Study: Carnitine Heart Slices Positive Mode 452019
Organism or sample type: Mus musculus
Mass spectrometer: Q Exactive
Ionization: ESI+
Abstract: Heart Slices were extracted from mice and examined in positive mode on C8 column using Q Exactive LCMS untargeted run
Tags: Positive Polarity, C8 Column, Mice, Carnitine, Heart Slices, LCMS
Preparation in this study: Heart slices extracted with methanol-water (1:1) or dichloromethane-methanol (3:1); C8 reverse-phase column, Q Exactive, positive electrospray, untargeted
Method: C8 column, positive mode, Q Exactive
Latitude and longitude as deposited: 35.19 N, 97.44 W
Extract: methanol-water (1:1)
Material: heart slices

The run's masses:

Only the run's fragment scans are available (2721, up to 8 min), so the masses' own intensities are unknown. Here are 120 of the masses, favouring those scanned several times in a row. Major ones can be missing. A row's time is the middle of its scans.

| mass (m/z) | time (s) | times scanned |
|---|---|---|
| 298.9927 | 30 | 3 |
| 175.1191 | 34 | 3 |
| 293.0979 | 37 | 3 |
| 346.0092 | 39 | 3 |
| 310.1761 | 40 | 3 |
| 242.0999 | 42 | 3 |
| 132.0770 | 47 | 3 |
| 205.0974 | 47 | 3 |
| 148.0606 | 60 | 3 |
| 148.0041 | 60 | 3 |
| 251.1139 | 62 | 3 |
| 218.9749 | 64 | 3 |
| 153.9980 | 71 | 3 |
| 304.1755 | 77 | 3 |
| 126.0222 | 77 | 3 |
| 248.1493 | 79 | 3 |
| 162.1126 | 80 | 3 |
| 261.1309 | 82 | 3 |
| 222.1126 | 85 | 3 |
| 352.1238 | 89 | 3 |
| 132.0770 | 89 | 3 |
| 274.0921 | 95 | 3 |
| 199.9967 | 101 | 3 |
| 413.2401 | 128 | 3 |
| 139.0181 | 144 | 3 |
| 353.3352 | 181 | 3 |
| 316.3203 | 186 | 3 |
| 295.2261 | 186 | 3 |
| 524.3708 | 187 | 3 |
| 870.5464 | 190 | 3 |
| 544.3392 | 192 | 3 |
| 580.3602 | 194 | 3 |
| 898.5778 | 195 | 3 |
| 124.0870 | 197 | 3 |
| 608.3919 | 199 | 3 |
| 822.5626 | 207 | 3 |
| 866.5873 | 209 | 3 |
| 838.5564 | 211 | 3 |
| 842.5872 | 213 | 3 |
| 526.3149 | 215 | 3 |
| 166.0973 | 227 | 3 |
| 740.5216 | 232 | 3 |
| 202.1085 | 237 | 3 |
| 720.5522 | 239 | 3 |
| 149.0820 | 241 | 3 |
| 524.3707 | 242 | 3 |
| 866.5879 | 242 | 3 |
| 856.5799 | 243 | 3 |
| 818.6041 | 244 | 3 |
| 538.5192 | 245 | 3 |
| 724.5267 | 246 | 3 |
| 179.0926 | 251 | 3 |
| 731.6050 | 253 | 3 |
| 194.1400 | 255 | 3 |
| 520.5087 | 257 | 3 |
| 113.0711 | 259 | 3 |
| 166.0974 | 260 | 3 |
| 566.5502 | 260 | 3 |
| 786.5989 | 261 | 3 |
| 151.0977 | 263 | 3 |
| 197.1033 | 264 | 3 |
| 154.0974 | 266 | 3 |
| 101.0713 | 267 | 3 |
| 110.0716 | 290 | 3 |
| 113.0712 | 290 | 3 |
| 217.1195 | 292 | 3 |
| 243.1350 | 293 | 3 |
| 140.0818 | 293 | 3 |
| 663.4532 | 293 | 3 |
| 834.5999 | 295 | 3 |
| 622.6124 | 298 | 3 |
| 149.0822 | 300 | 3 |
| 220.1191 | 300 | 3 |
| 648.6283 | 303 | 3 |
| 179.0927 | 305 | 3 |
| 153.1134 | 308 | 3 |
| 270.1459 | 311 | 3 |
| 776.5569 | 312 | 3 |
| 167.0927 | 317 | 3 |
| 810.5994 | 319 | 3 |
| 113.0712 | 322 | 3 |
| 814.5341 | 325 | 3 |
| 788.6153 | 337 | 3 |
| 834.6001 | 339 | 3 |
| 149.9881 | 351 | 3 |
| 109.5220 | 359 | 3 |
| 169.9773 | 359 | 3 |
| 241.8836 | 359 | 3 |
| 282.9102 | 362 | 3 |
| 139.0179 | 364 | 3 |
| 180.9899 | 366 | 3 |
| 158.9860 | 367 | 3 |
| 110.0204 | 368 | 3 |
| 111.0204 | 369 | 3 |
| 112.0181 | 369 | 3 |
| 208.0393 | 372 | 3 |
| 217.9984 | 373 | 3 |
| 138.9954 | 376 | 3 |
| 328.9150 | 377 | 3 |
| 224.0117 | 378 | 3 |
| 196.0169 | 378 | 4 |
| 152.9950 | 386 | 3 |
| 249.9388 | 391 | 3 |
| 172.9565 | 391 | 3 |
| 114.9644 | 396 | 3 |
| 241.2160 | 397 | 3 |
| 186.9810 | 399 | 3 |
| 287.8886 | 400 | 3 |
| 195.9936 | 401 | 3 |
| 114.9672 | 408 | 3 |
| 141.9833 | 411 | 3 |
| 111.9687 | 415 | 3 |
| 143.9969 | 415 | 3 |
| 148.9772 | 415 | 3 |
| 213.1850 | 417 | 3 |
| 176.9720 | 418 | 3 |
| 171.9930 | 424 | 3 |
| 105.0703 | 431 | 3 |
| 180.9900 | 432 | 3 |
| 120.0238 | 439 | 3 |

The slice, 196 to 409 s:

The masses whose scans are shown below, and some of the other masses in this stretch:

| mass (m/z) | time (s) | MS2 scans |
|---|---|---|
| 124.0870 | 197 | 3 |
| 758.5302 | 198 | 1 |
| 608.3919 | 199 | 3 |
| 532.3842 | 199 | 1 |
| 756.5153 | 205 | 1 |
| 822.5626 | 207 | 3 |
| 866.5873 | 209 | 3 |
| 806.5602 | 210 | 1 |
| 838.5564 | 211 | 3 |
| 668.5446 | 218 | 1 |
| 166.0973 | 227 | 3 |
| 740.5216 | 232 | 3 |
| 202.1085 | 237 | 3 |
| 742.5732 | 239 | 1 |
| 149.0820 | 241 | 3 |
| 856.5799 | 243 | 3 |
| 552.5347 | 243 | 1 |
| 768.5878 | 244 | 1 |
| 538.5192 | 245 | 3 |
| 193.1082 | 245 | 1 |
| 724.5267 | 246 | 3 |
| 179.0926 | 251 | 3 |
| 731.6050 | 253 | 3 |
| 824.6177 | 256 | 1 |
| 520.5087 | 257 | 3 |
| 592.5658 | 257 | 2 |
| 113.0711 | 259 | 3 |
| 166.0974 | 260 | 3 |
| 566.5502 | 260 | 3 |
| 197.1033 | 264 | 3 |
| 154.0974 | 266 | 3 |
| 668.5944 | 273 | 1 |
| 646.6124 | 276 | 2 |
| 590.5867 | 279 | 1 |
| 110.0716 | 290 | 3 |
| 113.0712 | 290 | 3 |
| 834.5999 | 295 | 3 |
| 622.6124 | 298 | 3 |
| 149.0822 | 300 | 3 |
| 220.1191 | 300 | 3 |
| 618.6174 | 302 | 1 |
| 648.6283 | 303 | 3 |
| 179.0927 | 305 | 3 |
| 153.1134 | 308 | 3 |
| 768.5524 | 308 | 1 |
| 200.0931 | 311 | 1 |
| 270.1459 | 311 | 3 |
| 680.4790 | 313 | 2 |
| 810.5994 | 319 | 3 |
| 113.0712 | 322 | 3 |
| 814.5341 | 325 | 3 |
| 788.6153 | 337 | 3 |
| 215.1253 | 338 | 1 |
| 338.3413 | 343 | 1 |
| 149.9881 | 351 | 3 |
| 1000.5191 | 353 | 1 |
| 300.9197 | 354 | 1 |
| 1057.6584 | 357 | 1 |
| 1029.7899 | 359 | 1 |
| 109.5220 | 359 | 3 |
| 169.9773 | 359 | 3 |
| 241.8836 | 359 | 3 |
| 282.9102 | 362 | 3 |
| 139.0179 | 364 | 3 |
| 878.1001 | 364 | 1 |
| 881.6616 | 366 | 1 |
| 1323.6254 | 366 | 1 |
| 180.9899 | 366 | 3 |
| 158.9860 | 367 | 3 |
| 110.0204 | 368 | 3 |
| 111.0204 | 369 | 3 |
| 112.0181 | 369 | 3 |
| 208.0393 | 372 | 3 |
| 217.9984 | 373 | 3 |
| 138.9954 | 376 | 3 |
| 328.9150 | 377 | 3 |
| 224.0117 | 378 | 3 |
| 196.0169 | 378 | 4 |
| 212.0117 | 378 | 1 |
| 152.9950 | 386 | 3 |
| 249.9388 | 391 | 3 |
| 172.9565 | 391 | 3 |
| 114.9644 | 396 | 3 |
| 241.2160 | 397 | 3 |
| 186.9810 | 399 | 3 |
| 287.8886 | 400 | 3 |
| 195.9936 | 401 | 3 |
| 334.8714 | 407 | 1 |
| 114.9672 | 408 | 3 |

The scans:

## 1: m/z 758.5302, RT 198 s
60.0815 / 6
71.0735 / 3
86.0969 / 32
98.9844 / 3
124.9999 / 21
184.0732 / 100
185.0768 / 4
Ion formula probably C41H77NO9P+. Estimated probability 0.68.
Peak formulas, by exact mass: 184.0732: C5H15NO4P+; 124.9999: C2H6O4P+; 86.0969: C5H12N+; 60.0815: C3H10N+

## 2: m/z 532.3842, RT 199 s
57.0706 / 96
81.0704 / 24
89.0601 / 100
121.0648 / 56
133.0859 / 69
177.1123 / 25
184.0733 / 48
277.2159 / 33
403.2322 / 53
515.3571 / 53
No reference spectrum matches. Formula candidates: C28H54NO8+, score 0.90. Under C28H54NO8+: peaks explained: 515.3571 C28H51O8+, 403.2322 C20H35O8+, 277.2159 C18H29O2+, 121.0648 C8H9O+, 81.0704 C6H9+, 57.0706 C4H9+.

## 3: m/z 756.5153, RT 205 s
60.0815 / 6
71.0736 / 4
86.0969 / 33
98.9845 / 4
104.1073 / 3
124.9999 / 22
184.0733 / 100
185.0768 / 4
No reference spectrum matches. Formula candidates: C41H75NO9P+, score 0.61. If right, neutral C41H74NO9P, [M+H]+. Under C41H75NO9P+: fragment formulas: 184.0733 C5H15NO4P+, 124.9999 C2H6O4P+, 86.0969 C5H12N+, 60.0815 C3H10N+.

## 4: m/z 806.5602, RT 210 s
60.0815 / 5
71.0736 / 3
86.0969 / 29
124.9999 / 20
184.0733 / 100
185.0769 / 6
Likely the lipid PC 38:7 (C46H78NO8P, [M+H]+). The selected precursor is its M+2 isotope peak. Estimated probability 0.87.

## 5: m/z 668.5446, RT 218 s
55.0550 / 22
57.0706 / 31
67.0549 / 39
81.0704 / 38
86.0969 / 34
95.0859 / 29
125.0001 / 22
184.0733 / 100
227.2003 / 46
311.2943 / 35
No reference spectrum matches. Formula: undetermined. Small ions: 95.0859 C7H11+, 86.0969 C5H12N+, 81.0704 C6H9+, 67.0549 C5H7+, 57.0706 C4H9+, 55.0550 C4H7+.

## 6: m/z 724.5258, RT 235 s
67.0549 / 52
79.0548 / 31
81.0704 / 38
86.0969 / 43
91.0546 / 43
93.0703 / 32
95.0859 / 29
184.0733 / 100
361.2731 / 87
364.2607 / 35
Ion formula probably C41H75NO7P+. Estimated probability 0.69. Class: Glycerophospholipids.
Peak formulas, by exact mass: 364.2607: C18H39NO4P+; 361.2731: C23H37O3+; 184.0733: C5H15NO4P+; 95.0859: C7H11+; 93.0703: C7H9+; 91.0546: C7H7+; 86.0969: C5H12N+; 81.0704: C6H9+; 79.0548: C6H7+; 67.0549: C5H7+

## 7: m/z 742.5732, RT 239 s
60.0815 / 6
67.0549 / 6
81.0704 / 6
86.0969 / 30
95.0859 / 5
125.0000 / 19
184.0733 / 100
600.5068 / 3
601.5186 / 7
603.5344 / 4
Level 3: PC O-34:3 | C42H80NO7P | [M+H]+. Only the total of carbons and double bonds is known.
Peak formulas, by exact mass: 601.5186: C39H69O4+; 184.0733: C5H15NO4P+; 125.0000: C2H6O4P+; 95.0859: C7H11+; 86.0969: C5H12N+; 81.0704: C6H9+; 67.0549: C5H7+; 60.0815: C3H10N+

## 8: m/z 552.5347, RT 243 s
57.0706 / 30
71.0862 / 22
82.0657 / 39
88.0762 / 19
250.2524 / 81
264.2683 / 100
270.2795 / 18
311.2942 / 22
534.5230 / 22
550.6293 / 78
Lipid: Cer 35:1;O2 (C35H69NO3, [M+H]+).
Peak formulas, by exact mass: 311.2942: C20H39O2+; 270.2795: C17H36NO+; 264.2683: C18H34N+; 250.2524: C17H32N+; 88.0762: C4H10NO+; 82.0657: C5H8N+; 71.0862: C5H11+; 57.0706: C4H9+

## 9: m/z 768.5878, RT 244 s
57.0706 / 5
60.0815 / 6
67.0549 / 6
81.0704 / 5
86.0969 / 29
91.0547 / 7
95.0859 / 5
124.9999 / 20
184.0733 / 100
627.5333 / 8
Level 3: PC O-36:4 | C44H82NO7P | [M+H]+. Sum composition; the individual chains are not resolved.
Peak formulas, by exact mass: 184.0733: C5H15NO4P+; 124.9999: C2H6O4P+; 95.0859: C7H11+; 91.0547: C7H7+; 86.0969: C5H12N+; 81.0704: C6H9+; 67.0549: C5H7+; 60.0815: C3H10N+; 57.0706: C4H9+

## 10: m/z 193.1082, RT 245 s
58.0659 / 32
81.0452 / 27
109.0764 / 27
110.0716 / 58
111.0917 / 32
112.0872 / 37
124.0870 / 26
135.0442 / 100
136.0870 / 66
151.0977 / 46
Ion formula probably C9H13N4O+. This ion alone may not settle the call. Estimated probability 0.83.
Peak formulas, by exact mass: 151.0977: C7H11N4+ (loss of C2H2O); 136.0870: C7H10N3+ (loss of C2H3NO); 124.0870: C6H10N3+ (loss of C3H3NO); 112.0872: C5H10N3+ (loss of C4H3NO); 111.0917: C6H11N2+ (loss of C3H2N2O); 110.0716: C5H8N3+ (loss of C4H5NO); 109.0764: C6H9N2+ (loss of C3H4N2O); 81.0452: C4H5N2+; 58.0659: C3H8N+

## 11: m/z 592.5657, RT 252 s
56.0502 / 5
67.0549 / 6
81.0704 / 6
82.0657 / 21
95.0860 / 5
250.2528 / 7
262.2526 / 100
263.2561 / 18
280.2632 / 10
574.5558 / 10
Ion C38H74NO3+, likely [M+H]+ of C38H73NO3; structure open. Estimated probability 0.98. Class: Fatty Acyls.
Peak formulas, by exact mass: 574.5558: C38H72NO2+ (loss of H2O); 280.2632: C18H34NO+; 262.2526: C18H32N+; 250.2528: C17H32N+; 95.0860: C7H11+; 82.0657: C5H8N+; 81.0704: C6H9+; 67.0549: C5H7+; 56.0502: C3H6N+

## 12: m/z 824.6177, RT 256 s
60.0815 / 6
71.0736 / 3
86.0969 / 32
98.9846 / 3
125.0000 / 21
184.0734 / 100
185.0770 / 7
Composition C47H87NO8P+; not identified further. Estimated probability 0.99. Class: Glycerophospholipids.
Peak formulas, by exact mass: 184.0734: C5H15NO4P+; 125.0000: C2H6O4P+; 86.0969: C5H12N+; 60.0815: C3H10N+

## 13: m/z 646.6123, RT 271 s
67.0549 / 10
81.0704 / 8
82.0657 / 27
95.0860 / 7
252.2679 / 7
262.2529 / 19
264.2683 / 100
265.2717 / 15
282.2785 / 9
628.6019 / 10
ceramide; Cer 18:1;O2/24:2; C42H79NO3; [M+H]+.
Peak formulas, by exact mass: 628.6019: C42H78NO2+ (loss of H2O); 282.2785: C18H36NO+; 264.2683: C18H34N+; 262.2529: C18H32N+; 95.0860: C7H11+; 82.0657: C5H8N+; 81.0704: C6H9+; 67.0549: C5H7+

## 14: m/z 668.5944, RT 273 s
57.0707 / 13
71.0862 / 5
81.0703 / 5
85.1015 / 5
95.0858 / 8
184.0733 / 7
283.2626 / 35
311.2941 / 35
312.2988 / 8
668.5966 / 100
Elutes with scan 13, and the two masses fit one molecule, C42H79NO3, as [M+H]+ there and [M+Na]+ here. Lipid Cer 42:3;O2 (C42H79NO3, [M+Na]+); chains and positions are not fixed. This ion alone may not settle the call. Estimated probability 0.92.
Peak formulas, by exact mass: 668.5966: C42H79NNaO3+ precursor; 311.2941: C20H39O2+; 283.2626: C18H35O2+; 95.0858: C7H11+; 85.1015: C6H13+; 81.0703: C6H9+; 71.0862: C5H11+; 57.0707: C4H9+

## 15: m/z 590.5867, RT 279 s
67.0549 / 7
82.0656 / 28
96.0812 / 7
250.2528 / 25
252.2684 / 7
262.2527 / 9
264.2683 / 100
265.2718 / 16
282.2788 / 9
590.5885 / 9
Lipid: Cer 18:1;O2/21:0 (C39H77NO3, [M+H-H2O]+).
Peak formulas, by exact mass: 590.5885: C39H76NO2+ precursor; 282.2788: C18H36NO+; 264.2683: C18H34N+; 262.2527: C18H32N+; 252.2684: C17H34N+; 250.2528: C17H32N+; 96.0812: C6H10N+; 82.0656: C5H8N+; 67.0549: C5H7+

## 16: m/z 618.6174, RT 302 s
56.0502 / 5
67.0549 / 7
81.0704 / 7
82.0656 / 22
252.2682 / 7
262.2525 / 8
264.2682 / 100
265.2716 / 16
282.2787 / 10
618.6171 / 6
[M+H-H2O]+ of Cer 18:1;O2/23:0, C41H81NO3 (rule-based lipid annotation).
Peak formulas, by exact mass: 618.6171: C41H80NO2+ precursor; 282.2787: C18H36NO+; 264.2682: C18H34N+; 262.2525: C18H32N+; 252.2682: C17H34N+; 82.0656: C5H8N+; 81.0704: C6H9+; 67.0549: C5H7+; 56.0502: C3H6N+

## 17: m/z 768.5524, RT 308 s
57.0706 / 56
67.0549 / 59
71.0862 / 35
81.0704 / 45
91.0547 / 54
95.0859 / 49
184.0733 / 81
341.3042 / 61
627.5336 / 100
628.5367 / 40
Composition C43H79NO8P+; not identified further. Estimated probability 0.98. Class: Glycerophospholipids.
Peak formulas, by exact mass: 627.5336: C41H71O4+; 184.0733: C5H15NO4P+; 95.0859: C7H11+; 91.0547: C7H7+; 81.0704: C6H9+; 71.0862: C5H11+; 67.0549: C5H7+; 57.0706: C4H9+

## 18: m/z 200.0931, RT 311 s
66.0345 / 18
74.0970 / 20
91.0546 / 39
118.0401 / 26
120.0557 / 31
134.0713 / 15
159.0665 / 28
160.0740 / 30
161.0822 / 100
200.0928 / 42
Ion formula probably C10H10N5+. This ion alone may not settle the call. Estimated probability 0.74.
Peak formulas, by exact mass: 200.0928: C10H10N5+ precursor; 161.0822: C8H9N4+ (loss of C2HN); 160.0740: C8H8N4+•; 159.0665: C8H7N4+ (loss of C2H3N); 134.0713: C7H8N3+ (loss of C3H2N2); 120.0557: C6H6N3+ (loss of C4H4N2); 118.0401: C6H4N3+ (loss of C4H6N2); 91.0546: C7H7+; 66.0345: C4H4N+

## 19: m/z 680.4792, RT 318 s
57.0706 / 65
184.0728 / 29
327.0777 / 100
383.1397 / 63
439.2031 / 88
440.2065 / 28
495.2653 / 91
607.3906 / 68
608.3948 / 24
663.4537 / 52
[M+NH4]+ of C42H63O4P, probably Tris(2,4-di-tert-butylphenyl)phosphate, CC(C)(C)c1ccc(OP(=O)(Oc2ccc(C(C)(C)C)cc2C(C)(C)C)Oc2ccc(C(C)(C)C)cc2C(C)(C)C)c(C(C)(C)C)c1. Estimated probability 0.72. Class: Organic phosphoric acids and derivatives.
Peak formulas, by exact mass: 663.4537: C42H64O4P+ (loss of NH3); 607.3906: C38H56O4P+ (loss of C4H11N); 495.2653: C30H40O4P+; 439.2031: C26H32O4P+; 327.0777: C18H16O4P+; 57.0706: C4H9+ from *C(C)(C)C
Structure candidates for C42H63O4P [M+NH4]+, most likely first: Tris(2,4-di-tert-butylphenyl)phosphate, CC(C)(C)c1ccc(OP(=O)(Oc2ccc(C(C)(C)C)cc2C(C)(C)C)Oc2ccc(C(C)(C)C)cc2C(C)(C)C)c(C(C)(C)C)c1, p=0.72; not listed, p=0.28

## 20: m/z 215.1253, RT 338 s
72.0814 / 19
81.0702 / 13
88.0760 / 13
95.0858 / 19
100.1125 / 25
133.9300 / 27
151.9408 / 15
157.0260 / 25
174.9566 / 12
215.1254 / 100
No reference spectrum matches. Formula: undetermined. Small ions: 72.0814 C4H10N+.

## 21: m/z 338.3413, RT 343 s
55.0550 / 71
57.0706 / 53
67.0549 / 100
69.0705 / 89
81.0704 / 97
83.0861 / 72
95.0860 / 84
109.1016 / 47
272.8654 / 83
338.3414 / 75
Composition C22H44NO+; not identified further. Estimated probability 1.00.
Peak formulas, by exact mass: 338.3414: C22H44NO+ precursor; 109.1016: C8H13+; 95.0860: C7H11+; 83.0861: C6H11+; 81.0704: C6H9+; 69.0705: C5H9+; 67.0549: C5H7+; 57.0706: C4H9+; 55.0550: C4H7+

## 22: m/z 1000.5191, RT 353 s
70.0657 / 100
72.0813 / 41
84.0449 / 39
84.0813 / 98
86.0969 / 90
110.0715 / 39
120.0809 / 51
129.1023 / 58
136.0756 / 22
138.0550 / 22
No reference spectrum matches. Formula: undetermined. Small ions: 120.0809 C8H10N+, 110.0715 C5H8N3+, 86.0969 C5H12N+, 84.0813 C5H10N+, 84.0449 C4H6NO+, 72.0813 C4H10N+, 70.0657 C4H8N+. Commonly read as 120.0809 (phenylalanine immonium), 110.0715 (histidine immonium), 84.0813 (lysine or pipecolate immonium), though other structures fit.

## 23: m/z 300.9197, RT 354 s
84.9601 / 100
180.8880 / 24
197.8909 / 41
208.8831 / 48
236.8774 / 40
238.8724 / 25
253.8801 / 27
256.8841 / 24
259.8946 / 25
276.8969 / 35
Reads as inorganic or metal-containing ion. Estimated probability 0.80.

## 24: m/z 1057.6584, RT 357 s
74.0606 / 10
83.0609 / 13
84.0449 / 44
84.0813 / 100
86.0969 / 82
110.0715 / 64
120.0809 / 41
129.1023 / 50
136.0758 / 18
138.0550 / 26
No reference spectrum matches. Formula: undetermined. Small ions: 120.0809 C8H10N+, 110.0715 C5H8N3+, 86.0969 C5H12N+, 84.0813 C5H10N+, 84.0449 C4H6NO+, 83.0609 C4H7N2+, 74.0606 C3H8NO+. Commonly read as 120.0809 (phenylalanine immonium), 110.0715 (histidine immonium), 84.0813 (lysine or pipecolate immonium), though other structures fit.

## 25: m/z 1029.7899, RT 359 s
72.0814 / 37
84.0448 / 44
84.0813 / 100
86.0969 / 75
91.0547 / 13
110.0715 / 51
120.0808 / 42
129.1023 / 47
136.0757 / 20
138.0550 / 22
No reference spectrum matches. Formula: undetermined. Small ions: 120.0808 C8H10N+, 110.0715 C5H8N3+, 91.0547 C7H7+, 86.0969 C5H12N+, 84.0813 C5H10N+, 84.0448 C4H6NO+, 72.0814 C4H10N+. Commonly read as 120.0808 (phenylalanine immonium), 110.0715 (histidine immonium), 84.0813 (lysine or pipecolate immonium), though other structures fit.

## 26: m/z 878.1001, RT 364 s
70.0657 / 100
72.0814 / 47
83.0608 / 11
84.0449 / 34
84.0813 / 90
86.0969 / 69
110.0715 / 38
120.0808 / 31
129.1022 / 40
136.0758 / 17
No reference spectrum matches. Formula: undetermined. Small ions: 120.0808 C8H10N+, 110.0715 C5H8N3+, 86.0969 C5H12N+, 84.0813 C5H10N+, 84.0449 C4H6NO+, 83.0608 C4H7N2+, 72.0814 C4H10N+, 70.0657 C4H8N+. Commonly read as 120.0808 (phenylalanine immonium), 110.0715 (histidine immonium), 84.0813 (lysine or pipecolate immonium), though other structures fit.

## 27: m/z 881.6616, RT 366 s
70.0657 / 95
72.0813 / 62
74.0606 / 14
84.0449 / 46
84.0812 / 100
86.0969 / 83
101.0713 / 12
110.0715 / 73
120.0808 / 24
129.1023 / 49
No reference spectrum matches. Formula: undetermined. Small ions: 120.0808 C8H10N+, 110.0715 C5H8N3+, 101.0713 C4H9N2O+, 86.0969 C5H12N+, 84.0812 C5H10N+, 84.0449 C4H6NO+, 74.0606 C3H8NO+, 72.0813 C4H10N+, 70.0657 C4H8N+. Commonly read as 120.0808 (phenylalanine immonium), 110.0715 (histidine immonium), 86.0969 (leucine or isoleucine immonium), though other structures fit.

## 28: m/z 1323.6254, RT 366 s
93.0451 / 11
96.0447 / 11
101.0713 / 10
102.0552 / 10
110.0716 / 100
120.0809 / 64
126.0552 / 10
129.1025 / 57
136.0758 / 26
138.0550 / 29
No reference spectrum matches. Formula: undetermined. Small ions: 120.0809 C8H10N+, 110.0716 C5H8N3+, 102.0552 C4H8NO2+, 101.0713 C4H9N2O+, 96.0447 C5H6NO+, 93.0451 C5H5N2+. Commonly read as 120.0809 (phenylalanine immonium), 110.0716 (histidine immonium), though other structures fit.

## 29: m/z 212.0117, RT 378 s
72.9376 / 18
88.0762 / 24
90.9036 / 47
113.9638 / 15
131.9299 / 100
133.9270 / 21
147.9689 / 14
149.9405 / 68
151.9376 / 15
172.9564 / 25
Reads as inorganic or metal-containing ion. Estimated probability 0.80.

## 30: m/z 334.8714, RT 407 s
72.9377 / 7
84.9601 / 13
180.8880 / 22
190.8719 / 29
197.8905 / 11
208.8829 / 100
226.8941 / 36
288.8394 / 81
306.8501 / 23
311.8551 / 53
Reads as inorganic or metal-containing ion. Estimated probability 0.80.

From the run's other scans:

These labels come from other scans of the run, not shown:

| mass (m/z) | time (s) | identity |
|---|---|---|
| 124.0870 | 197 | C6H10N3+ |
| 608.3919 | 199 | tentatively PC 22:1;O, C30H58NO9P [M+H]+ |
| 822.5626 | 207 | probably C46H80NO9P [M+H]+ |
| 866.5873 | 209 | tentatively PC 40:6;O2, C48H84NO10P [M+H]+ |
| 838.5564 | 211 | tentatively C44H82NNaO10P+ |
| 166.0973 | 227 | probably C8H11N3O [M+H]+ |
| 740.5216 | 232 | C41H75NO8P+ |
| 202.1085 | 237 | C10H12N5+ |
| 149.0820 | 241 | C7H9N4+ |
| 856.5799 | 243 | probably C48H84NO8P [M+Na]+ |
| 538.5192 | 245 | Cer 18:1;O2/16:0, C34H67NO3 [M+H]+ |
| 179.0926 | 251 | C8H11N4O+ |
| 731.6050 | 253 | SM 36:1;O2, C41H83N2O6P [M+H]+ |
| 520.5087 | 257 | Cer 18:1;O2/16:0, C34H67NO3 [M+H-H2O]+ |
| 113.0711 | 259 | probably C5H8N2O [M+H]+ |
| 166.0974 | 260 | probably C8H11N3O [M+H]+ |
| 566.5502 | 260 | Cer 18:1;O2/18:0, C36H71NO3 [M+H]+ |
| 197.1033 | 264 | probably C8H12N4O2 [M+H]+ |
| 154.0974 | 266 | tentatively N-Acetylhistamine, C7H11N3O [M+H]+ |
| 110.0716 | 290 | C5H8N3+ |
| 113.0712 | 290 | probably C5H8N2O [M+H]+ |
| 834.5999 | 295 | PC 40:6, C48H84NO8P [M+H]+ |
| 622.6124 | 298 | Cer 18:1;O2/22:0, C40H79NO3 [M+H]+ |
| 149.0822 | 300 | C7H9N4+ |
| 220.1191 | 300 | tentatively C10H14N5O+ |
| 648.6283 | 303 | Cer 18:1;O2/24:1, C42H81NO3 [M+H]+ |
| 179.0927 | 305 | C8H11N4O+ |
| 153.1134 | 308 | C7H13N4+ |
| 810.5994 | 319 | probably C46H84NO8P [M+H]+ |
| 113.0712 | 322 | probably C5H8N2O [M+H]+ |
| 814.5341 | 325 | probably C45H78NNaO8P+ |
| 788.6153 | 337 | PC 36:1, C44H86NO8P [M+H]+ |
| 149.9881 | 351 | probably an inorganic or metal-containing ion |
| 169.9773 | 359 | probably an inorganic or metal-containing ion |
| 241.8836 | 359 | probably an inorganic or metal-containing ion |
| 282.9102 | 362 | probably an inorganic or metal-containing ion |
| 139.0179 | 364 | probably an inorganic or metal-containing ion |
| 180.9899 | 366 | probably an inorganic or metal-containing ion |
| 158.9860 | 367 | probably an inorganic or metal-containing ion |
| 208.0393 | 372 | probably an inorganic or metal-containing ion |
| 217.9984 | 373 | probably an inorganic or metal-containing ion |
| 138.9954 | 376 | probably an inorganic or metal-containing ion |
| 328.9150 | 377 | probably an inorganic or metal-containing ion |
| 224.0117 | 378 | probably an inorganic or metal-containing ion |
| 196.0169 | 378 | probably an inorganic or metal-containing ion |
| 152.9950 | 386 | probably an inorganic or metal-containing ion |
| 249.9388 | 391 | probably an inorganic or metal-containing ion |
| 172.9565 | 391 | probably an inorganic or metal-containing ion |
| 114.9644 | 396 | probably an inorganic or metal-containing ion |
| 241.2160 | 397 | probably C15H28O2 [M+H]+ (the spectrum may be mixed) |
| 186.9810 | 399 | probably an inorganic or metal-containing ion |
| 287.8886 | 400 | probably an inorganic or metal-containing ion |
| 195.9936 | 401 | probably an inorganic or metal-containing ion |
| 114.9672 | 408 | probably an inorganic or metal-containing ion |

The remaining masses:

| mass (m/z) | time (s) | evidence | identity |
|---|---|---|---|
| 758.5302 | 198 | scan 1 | tentatively C41H77NO9P+ |
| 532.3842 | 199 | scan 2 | no label |
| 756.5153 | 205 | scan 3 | no label |
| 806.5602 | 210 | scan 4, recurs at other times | perhaps an isotope peak of C46H79NO8P+ (perhaps background, or a peak's tail) |
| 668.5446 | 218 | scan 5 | no label |
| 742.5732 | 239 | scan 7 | PC O-34:3, C42H80NO7P [M+H]+ |
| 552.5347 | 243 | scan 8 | Cer 35:1;O2, C35H69NO3 [M+H]+ |
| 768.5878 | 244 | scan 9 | PC O-36:4, C44H82NO7P [M+H]+ |
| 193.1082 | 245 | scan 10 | tentatively C9H13N4O+ |
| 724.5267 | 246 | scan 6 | tentatively C41H75NO7P+ |
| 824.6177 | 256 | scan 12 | C47H87NO8P+ |
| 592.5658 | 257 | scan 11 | probably C38H73NO3 [M+H]+ |
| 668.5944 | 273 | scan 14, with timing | probably [M+Na]+ of the molecule that gives 646.6124 (Cer 18:1;O2/24:2) |
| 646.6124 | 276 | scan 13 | Cer 18:1;O2/24:2, C42H79NO3 [M+H]+ |
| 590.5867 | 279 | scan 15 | Cer 18:1;O2/21:0, C39H77NO3 [M+H-H2O]+ |
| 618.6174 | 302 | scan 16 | Cer 18:1;O2/23:0, C41H81NO3 [M+H-H2O]+ |
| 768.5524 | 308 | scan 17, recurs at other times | C43H79NO8P+ (perhaps background, or a peak's tail) |
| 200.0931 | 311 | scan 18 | tentatively C10H10N5+ |
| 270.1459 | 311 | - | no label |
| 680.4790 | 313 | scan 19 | likely Tris(2,4-di-tert-butylphenyl)phosphate, C42H63O4P [M+NH4]+, usually a lab contaminant |
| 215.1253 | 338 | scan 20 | no label |
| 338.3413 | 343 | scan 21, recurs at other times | C22H44NO+ (perhaps background, or a peak's tail) |
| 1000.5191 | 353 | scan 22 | no label |
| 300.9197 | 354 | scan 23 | probably an inorganic or metal-containing ion |
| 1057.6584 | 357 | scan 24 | no label |
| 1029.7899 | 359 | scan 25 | no label |
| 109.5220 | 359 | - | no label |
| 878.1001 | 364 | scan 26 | no label |
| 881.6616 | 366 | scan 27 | no label |
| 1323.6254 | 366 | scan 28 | no label |
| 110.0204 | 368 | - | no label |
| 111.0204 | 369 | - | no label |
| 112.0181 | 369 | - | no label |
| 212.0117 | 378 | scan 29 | probably an inorganic or metal-containing ion |
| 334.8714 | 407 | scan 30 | probably an inorganic or metal-containing ion |

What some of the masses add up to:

- At 276 s, 2 masses probably come from one molecule, Cer 18:1;O2/24:2 (C42H79NO3): 646.6124 [M+H]+ and 668.5944 [M+Na]+.